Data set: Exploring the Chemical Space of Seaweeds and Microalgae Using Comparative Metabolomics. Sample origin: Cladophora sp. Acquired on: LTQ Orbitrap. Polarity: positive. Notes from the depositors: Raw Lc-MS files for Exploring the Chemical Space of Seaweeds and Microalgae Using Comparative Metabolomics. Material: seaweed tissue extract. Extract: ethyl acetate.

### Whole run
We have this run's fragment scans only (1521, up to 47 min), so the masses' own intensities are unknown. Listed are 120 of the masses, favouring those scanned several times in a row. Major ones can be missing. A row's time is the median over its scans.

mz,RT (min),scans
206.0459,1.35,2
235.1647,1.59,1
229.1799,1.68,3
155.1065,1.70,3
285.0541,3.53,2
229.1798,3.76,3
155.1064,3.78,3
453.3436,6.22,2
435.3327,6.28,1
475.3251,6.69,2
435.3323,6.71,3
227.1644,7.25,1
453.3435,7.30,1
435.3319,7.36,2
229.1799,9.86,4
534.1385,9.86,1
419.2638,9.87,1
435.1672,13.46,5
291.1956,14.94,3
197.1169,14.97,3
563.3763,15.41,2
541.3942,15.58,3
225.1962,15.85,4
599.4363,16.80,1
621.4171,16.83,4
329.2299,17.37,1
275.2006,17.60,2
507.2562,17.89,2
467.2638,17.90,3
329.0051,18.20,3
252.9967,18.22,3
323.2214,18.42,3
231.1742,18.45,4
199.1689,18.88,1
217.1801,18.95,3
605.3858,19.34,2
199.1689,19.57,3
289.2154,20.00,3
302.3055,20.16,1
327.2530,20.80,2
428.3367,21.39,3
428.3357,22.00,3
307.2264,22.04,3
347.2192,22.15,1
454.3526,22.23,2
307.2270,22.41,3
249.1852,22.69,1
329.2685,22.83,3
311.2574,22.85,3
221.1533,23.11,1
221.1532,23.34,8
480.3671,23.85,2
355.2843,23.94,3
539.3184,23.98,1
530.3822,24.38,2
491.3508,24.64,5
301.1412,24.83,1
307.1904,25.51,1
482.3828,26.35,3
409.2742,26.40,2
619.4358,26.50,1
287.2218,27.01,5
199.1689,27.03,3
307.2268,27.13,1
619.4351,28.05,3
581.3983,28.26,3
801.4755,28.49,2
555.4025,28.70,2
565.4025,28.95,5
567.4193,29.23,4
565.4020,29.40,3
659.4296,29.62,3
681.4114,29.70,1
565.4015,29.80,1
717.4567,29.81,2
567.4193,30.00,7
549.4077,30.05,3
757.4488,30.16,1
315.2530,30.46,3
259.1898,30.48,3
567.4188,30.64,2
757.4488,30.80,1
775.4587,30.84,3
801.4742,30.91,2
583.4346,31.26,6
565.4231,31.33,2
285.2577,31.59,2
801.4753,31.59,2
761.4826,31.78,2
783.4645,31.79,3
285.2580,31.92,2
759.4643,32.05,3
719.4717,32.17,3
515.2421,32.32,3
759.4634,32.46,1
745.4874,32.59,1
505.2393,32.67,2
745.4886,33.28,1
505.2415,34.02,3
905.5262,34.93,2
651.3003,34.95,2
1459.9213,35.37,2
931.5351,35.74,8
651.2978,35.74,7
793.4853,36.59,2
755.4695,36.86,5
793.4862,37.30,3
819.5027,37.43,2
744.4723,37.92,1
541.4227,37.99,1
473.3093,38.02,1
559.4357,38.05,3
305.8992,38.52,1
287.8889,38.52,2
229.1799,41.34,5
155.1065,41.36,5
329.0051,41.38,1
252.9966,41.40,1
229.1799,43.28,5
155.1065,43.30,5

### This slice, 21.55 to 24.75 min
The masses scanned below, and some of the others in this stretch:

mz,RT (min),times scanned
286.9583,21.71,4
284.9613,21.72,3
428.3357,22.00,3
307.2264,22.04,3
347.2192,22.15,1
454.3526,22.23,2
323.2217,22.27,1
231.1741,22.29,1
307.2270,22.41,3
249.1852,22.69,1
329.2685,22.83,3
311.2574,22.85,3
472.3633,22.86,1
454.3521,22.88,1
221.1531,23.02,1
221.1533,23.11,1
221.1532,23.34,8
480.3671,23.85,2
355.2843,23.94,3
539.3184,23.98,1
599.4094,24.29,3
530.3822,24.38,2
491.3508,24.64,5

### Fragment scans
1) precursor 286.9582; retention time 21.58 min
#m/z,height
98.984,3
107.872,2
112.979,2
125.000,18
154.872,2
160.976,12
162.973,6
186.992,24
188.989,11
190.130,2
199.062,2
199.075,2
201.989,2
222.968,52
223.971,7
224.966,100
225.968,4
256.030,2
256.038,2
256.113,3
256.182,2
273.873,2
Ion formula probably C6H13Cl3O4P+. What was isolated is the M+2 isotope of that ion.

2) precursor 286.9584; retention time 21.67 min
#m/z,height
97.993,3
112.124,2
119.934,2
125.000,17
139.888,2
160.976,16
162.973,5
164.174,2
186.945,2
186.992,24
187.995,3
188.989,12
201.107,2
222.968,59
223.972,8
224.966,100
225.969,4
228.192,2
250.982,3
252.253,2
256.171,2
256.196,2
The ion is C6H13Cl3O4P+. What was isolated is the M+2 isotope of that ion. (p = 0.90)

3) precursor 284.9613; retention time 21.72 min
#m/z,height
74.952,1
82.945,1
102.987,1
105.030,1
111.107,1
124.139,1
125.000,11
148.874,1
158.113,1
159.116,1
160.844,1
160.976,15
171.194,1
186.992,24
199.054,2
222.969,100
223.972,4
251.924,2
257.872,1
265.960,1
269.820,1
Tentatively Tris(2-chloroethyl) phosphate, O=P(OCCCl)(OCCCl)OCCCl (C6H12Cl3O4P, [M+H]+). (p = 0.59).
Chance of each structure for C6H12Cl3O4P [M+H]+:
Tris(2-chloroethyl) phosphate, O=P(OCCCl)(OCCCl)OCCCl (59%)
other (41%)

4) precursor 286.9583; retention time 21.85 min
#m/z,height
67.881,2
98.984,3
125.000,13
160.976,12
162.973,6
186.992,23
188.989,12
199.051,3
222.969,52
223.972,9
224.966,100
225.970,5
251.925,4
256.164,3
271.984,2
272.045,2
Ion formula probably C6H13Cl3O4P+. What was isolated is the M+2 isotope of that ion.

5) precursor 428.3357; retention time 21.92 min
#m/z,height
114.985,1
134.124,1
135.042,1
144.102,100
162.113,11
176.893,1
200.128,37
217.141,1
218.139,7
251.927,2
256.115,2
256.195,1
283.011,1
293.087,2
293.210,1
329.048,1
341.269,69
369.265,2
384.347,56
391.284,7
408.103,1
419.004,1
Formula: undetermined. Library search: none.

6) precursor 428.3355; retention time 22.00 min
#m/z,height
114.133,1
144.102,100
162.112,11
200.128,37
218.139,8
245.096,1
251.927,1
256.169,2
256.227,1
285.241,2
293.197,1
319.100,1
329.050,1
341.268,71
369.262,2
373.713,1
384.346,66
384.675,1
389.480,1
Mass differences fit CO2 to 384.346. Formula: undetermined. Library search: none.

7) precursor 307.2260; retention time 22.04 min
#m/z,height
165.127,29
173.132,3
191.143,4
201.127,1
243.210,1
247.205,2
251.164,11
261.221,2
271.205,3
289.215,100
Likely formula C19H30O3 ([M+H]+, ion C19H31O3+).

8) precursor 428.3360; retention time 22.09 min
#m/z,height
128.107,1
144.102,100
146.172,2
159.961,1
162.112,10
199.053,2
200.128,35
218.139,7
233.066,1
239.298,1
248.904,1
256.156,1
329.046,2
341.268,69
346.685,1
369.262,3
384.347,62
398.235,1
Mass differences fit CO2 to 384.347. Candidate ion formulas, none certain: C24H46NO5+ 0.43. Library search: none.

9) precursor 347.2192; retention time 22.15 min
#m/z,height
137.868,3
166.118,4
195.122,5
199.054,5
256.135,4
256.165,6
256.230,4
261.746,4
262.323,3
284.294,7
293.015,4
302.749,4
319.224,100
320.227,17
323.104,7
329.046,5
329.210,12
Ion formula probably C19H32NaO4+. Another ion of the same compound would help confirm this. (p = 0.61).
Assigned peaks:
319.224: C18H32NaO3+ loss of CO

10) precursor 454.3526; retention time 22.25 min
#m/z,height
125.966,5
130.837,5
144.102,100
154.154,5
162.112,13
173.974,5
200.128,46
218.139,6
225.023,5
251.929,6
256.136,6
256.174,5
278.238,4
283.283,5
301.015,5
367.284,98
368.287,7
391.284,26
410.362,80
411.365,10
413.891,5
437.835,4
Ion formula probably C26H48NO5+. (p = 0.61).
Assigned peaks:
144.102: C7H14NO2+
162.112: C7H16NO3+
200.128: C10H18NO3+
218.139: C10H20NO4+
367.284: C22H39O4+ loss of C4H9NO
391.284: C24H39O4+
410.362: C25H48NO3+ loss of CO2

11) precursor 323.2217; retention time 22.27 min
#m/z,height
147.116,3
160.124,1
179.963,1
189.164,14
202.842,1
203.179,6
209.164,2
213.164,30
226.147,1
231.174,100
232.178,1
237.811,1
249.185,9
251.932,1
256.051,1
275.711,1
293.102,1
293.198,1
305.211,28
The ion is C19H31O4+. (p = 1.00).
Assigned peaks:
189.164: C14H21+
203.179: C15H23+
213.164: C16H21+
231.174: C16H23O+ loss of C3H8O3
249.185: C16H25O2+ loss of C3H6O2
305.211: C19H29O3+ loss of H2O

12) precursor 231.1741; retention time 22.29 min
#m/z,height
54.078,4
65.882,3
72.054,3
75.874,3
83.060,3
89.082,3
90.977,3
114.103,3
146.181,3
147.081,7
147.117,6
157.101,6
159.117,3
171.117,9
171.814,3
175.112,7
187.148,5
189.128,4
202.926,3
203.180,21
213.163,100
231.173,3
The ion is C16H23O+. (p = 0.99).
Assigned peaks:
147.081: C10H11O+ loss of C6H12
147.117: C11H15+ loss of C5H8O
157.101: C12H13+ loss of C4H10O
171.117: C13H15+ loss of C3H8O
175.112: C12H15O+ loss of C4H8
187.148: C14H19+ loss of C2H4O
189.128: C13H17O+ loss of C3H6
203.180: C15H23+ loss of CO
213.163: C16H21+ loss of H2O
231.173: C16H23O+ precursor

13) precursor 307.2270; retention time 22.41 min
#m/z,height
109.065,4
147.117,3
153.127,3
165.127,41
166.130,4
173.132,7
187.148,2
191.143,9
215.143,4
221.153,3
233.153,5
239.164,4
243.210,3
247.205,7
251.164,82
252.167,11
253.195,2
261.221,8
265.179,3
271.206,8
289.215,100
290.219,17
The ion is C19H31O3+. (p = 1.00).
Assigned peaks:
165.127: C11H17O+
173.132: C13H17+
191.143: C13H19O+
233.153: C15H21O2+ loss of C4H10O
247.205: C17H27O+ loss of C2H4O2
251.164: C15H23O3+ loss of C4H8
261.221: C18H29O+ loss of CH2O2
271.206: C19H27O+ loss of 2 H2O
289.215: C19H29O2+ loss of H2O

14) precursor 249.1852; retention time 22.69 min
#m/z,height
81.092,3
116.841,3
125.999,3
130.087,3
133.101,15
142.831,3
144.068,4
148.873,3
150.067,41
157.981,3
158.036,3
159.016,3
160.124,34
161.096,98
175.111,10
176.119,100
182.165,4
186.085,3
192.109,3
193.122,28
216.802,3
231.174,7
The ion is C16H25O2+. (p = 0.96).
Assigned peaks:
133.101: C10H13+
150.067: C9H10O2+•
160.124: C12H16+•
161.096: C11H13O+ loss of C5H12O
175.111: C12H15O+ loss of C4H10O
176.119: C12H16O+•
193.122: C12H17O2+ loss of C4H8
231.174: C16H23O+ loss of H2O

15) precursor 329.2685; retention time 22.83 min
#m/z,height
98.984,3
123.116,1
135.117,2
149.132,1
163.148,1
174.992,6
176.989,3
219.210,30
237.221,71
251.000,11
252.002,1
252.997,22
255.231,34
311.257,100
Likely formula C19H36O4 ([M+H]+, ion C19H37O4+). (p = 0.90). Class: Glycerolipids.
Assigned peaks:
219.210: C16H27+
237.221: C16H29O+ loss of C3H8O3
255.231: C16H31O2+ loss of C3H6O2
311.257: C19H35O3+ loss of H2O

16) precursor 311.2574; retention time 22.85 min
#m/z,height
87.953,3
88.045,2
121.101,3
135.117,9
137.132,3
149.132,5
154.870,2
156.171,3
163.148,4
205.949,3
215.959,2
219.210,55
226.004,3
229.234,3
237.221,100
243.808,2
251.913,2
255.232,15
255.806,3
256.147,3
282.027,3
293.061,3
Comes out with scan 15, and together they fit one molecule, C19H36O4, as [M+H]+ there and [M+H-H2O]+ here. That would make the ion C19H35O3+.
Assigned peaks:
135.117: C10H15+
149.132: C11H17+
163.148: C12H19+
219.210: C16H27+ loss of C3H8O3
237.221: C16H29O+ loss of C3H6O2
255.232: C16H31O2+ loss of C3H4O

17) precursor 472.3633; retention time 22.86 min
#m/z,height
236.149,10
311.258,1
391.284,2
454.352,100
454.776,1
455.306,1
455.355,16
C26H50NO6+ fits the precursor's mass; [M+H]+ of C26H49NO6. Structure not assigned.
Assigned peaks:
236.149: C10H22NO5+
454.352: C26H48NO5+ loss of H2O

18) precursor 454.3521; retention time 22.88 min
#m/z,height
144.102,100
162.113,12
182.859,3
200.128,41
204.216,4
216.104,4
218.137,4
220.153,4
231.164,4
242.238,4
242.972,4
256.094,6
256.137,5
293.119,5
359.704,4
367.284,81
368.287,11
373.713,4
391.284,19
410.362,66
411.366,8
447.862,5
Ion formula probably C26H48NO5+. (p = 0.61).
Assigned peaks:
144.102: C7H14NO2+
162.113: C7H16NO3+
200.128: C10H18NO3+
367.284: C22H39O4+ loss of C4H9NO
391.284: C24H39O4+
410.362: C25H48NO3+ loss of CO2

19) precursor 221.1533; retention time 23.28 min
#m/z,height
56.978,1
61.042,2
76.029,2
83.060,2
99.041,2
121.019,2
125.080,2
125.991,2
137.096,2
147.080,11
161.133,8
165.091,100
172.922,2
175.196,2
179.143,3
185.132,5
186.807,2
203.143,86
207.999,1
The ion is C14H21O2+. (p = 0.98).
Assigned peaks:
147.080: C10H11O+ loss of C4H10O
161.133: C12H17+ loss of C2H4O2
165.091: C10H13O2+ loss of C4H8
185.132: C14H17+ loss of 2 H2O
203.143: C14H19O+ loss of H2O

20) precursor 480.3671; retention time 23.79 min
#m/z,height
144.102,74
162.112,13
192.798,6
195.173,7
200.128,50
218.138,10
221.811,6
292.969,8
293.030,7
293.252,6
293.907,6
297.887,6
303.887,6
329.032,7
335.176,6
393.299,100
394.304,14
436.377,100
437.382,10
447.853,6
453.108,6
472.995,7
Mass differences fit CO2 to 436.377. Candidate ion formulas, none certain: C28H50NO5+ 0.37. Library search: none.

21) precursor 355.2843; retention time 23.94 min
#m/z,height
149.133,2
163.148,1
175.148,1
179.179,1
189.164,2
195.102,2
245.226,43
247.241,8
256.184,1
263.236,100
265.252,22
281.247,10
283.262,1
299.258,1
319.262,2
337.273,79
Likely formula C21H38O4 ([M+H]+, ion C21H39O4+). (p = 0.92). Class: Glycerolipids.
Assigned peaks:
245.226: C18H29+
247.241: C18H31+
263.236: C18H31O+ loss of C3H8O3
265.252: C18H33O+ loss of C3H6O3
281.247: C18H33O2+ loss of C3H6O2
337.273: C21H37O3+ loss of H2O

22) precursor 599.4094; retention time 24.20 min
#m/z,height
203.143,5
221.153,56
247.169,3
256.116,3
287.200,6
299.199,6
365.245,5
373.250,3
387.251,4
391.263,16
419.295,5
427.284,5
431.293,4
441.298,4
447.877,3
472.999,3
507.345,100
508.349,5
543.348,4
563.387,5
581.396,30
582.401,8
Ion formula probably C40H55O4+. (p = 0.79).
Assigned peaks:
203.143: C14H19O+
221.153: C14H21O2+
287.200: C19H27O2+
391.263: C27H35O2+
419.295: C29H39O2+
427.284: C27H39O4+
507.345: C33H47O4+ loss of C7H8
563.387: C40H51O2+ loss of 2 H2O

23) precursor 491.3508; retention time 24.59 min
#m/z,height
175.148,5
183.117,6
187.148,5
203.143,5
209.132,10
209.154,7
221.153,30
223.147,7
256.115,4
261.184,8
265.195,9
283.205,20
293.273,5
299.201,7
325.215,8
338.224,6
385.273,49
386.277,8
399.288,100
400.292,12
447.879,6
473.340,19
Mass differences fit H2O to 473.340. Candidate ion formulas, none certain: C33H47O3+ 0.65. Under C33H47O3+: fragments: 473.340 C33H45O2+, 399.288 C26H39O3+, 385.273 C25H37O3+, 299.201 C20H27O2+, 283.205 C20H27O+, 265.195 C20H25+, 223.147 C17H19+, 221.153 C14H21O2+, 209.154 C13H21O2+, 209.132 C16H17+, 203.143 C14H19O+, 187.148 C14H19+, 183.117 C14H15+, 175.148 C13H19+. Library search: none.

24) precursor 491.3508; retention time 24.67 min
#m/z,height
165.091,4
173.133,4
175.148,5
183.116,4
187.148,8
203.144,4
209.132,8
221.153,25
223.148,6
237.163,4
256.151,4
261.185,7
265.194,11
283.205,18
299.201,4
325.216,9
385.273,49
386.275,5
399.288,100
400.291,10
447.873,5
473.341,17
Mass differences fit H2O to 473.341. Candidate ion formulas, none certain: C33H47O3+ 0.85. Under C33H47O3+: assigned product ions: 473.341 C33H45O2+, 399.288 C26H39O3+, 385.273 C25H37O3+, 325.216 C22H29O2+, 299.201 C20H27O2+, 283.205 C20H27O+, 265.194 C20H25+, 261.185 C17H25O2+, 223.148 C17H19+, 221.153 C14H21O2+, 209.132 C16H17+, 203.144 C14H19O+, 187.148 C14H19+, 175.148 C13H19+, 173.133 C13H17+, 165.091 C10H13O2+. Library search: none.

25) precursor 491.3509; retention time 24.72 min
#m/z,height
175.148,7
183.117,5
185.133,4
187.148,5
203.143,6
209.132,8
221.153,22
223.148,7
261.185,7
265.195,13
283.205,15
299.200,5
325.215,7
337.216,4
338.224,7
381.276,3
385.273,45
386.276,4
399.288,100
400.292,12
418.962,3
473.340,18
Mass differences fit H2O to 473.340. Candidate ion formulas, none certain: C33H47O3+ 0.86. Under C33H47O3+: peaks explained: 473.340 C33H45O2+, 399.288 C26H39O3+, 385.273 C25H37O3+, 299.200 C20H27O2+, 283.205 C20H27O+, 265.195 C20H25+, 261.185 C17H25O2+, 223.148 C17H19+, 221.153 C14H21O2+, 209.132 C16H17+, 203.143 C14H19O+, 187.148 C14H19+, 183.117 C14H15+, 175.148 C13H19+. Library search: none.

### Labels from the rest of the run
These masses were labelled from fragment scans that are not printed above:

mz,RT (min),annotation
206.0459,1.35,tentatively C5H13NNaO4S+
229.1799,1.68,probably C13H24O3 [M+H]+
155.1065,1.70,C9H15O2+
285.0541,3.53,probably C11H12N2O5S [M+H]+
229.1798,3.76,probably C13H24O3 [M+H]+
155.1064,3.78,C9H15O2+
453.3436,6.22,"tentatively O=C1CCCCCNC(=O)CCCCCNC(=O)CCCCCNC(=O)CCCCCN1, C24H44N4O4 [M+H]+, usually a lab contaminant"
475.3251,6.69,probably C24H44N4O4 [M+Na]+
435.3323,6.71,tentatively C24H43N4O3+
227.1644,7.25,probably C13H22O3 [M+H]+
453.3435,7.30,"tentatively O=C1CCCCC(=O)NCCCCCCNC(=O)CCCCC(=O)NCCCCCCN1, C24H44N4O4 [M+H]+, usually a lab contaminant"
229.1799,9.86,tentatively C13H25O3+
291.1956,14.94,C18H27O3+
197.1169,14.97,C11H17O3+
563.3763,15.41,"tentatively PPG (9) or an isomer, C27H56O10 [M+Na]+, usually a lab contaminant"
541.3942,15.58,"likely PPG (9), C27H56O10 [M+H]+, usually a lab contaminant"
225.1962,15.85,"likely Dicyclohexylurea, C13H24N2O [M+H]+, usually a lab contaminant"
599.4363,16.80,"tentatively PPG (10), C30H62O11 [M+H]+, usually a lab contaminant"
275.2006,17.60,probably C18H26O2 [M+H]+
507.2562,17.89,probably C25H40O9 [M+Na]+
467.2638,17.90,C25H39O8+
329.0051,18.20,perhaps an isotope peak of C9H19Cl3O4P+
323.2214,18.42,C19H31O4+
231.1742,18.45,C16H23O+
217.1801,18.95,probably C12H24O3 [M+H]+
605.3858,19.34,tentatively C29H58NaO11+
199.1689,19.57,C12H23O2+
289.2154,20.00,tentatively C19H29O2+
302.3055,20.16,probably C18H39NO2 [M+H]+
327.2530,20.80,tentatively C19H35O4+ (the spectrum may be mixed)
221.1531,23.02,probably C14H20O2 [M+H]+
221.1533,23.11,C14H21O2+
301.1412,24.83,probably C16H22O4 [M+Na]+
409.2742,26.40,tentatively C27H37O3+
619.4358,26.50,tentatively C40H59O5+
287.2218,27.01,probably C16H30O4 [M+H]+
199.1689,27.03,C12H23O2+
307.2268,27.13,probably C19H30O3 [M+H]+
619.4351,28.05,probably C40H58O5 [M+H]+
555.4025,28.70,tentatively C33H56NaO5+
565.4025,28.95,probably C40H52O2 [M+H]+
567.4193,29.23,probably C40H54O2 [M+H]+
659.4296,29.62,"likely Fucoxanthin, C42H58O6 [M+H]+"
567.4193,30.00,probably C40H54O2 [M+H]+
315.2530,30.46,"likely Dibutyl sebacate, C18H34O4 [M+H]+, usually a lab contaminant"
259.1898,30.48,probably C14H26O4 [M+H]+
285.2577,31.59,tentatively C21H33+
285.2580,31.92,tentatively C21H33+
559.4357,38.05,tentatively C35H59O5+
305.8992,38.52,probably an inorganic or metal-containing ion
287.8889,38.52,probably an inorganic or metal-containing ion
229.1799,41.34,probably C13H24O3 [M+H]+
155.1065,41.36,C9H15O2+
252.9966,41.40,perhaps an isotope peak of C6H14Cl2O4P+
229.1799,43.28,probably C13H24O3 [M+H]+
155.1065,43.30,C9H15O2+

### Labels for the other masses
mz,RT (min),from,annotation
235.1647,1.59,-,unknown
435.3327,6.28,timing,"probably [M+H-H2O]+ of the molecule that gives 453.3436 (tentatively O=C1CCCCCNC(=O)CCCCCNC(=O)CCCCCNC(=O)CCCCCN1), usually a lab contaminant"
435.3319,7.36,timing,"probably [M+H-H2O]+ of the molecule that gives 453.3435 (tentatively O=C1CCCCC(=O)NCCCCCCNC(=O)CCCCC(=O)NCCCCCCN1), usually a lab contaminant"
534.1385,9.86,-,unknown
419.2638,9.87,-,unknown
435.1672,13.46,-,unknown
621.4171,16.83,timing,"probably [M+Na]+ of the molecule that gives 599.4363 (tentatively PPG (10)), usually a lab contaminant"
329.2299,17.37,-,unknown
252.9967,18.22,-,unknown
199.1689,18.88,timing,probably [M+H-H2O]+ of the molecule that gives 217.1801 (C12H24O3)
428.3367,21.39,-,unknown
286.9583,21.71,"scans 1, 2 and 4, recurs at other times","perhaps an isotope peak of C6H13Cl3O4P+ (perhaps background, or a peak's tail)"
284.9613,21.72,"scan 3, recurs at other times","tentatively Tris(2-chloroethyl) phosphate, C6H12Cl3O4P [M+H]+, usually a lab contaminant (perhaps background, or a peak's tail)"
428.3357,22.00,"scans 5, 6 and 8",unknown
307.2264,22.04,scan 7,probably C19H30O3 [M+H]+
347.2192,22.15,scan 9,tentatively C19H32NaO4+
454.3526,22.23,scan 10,tentatively C26H48NO5+
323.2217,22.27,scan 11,C19H31O4+
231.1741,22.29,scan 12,C16H23O+
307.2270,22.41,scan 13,C19H31O3+
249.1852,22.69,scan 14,C16H25O2+
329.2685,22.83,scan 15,probably C19H36O4 [M+H]+
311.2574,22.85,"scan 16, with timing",probably [M+H-H2O]+ of the molecule that gives 329.2685 (C19H36O4)
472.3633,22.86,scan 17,probably C26H49NO6 [M+H]+
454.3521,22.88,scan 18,tentatively C26H48NO5+
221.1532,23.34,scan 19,C14H21O2+
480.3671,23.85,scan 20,unknown
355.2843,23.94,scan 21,probably C21H38O4 [M+H]+
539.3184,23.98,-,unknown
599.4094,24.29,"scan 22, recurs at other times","tentatively C40H55O4+ (perhaps background, or a peak's tail)"
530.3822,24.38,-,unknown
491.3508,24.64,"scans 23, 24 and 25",unknown
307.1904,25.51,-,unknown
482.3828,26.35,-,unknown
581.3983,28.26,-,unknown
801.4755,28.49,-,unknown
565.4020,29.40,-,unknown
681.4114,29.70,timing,probably [M+Na]+ of the molecule that gives 659.4296 (likely Fucoxanthin)
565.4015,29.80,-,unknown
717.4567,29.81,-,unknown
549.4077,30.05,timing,probably [M+H-H2O]+ of the molecule that gives 567.4193 (C40H54O2)
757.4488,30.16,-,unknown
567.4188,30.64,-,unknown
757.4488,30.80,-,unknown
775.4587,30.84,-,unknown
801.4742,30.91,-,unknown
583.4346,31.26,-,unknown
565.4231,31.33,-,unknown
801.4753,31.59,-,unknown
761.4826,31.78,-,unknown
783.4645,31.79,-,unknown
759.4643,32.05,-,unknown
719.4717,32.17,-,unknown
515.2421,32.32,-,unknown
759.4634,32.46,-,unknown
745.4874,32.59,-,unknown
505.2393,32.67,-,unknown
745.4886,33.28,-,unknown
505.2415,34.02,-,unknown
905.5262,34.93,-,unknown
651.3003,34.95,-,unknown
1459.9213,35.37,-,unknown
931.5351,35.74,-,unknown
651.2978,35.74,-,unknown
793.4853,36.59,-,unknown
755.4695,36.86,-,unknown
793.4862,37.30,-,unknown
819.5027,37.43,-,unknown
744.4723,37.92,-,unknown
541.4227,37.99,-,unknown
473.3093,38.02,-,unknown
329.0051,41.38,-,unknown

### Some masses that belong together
- At 6.22 min, 2 masses probably come from one molecule, tentatively O=C1CCCCCNC(=O)CCCCCNC(=O)CCCCCNC(=O)CCCCCN1 (C24H44N4O4), usually a lab contaminant: 453.3436 [M+H]+ and 435.3327 [M+H-H2O]+.
- At 7.30 min, 2 masses probably come from one molecule, tentatively O=C1CCCCC(=O)NCCCCCCNC(=O)CCCCC(=O)NCCCCCCN1 (C24H44N4O4), usually a lab contaminant: 453.3435 [M+H]+ and 435.3319 [M+H-H2O]+.
- At 16.80 min, 2 masses probably come from one molecule, tentatively PPG (10) (C30H62O11), usually a lab contaminant: 599.4363 [M+H]+ and 621.4171 [M+Na]+.
- At 18.95 min, 2 masses probably come from one molecule, C12H24O3: 217.1801 [M+H]+ and 199.1689 [M+H-H2O]+.
- At 22.83 min, 2 masses probably come from one molecule, C19H36O4: 329.2685 [M+H]+ and 311.2574 [M+H-H2O]+.
- At 29.62 min, 2 masses probably come from one molecule, likely Fucoxanthin (C42H58O6): 659.4296 [M+H]+ and 681.4114 [M+Na]+.
- At 30.00 min, 2 masses probably come from one molecule, C40H54O2: 567.4193 [M+H]+ and 549.4077 [M+H-H2O]+.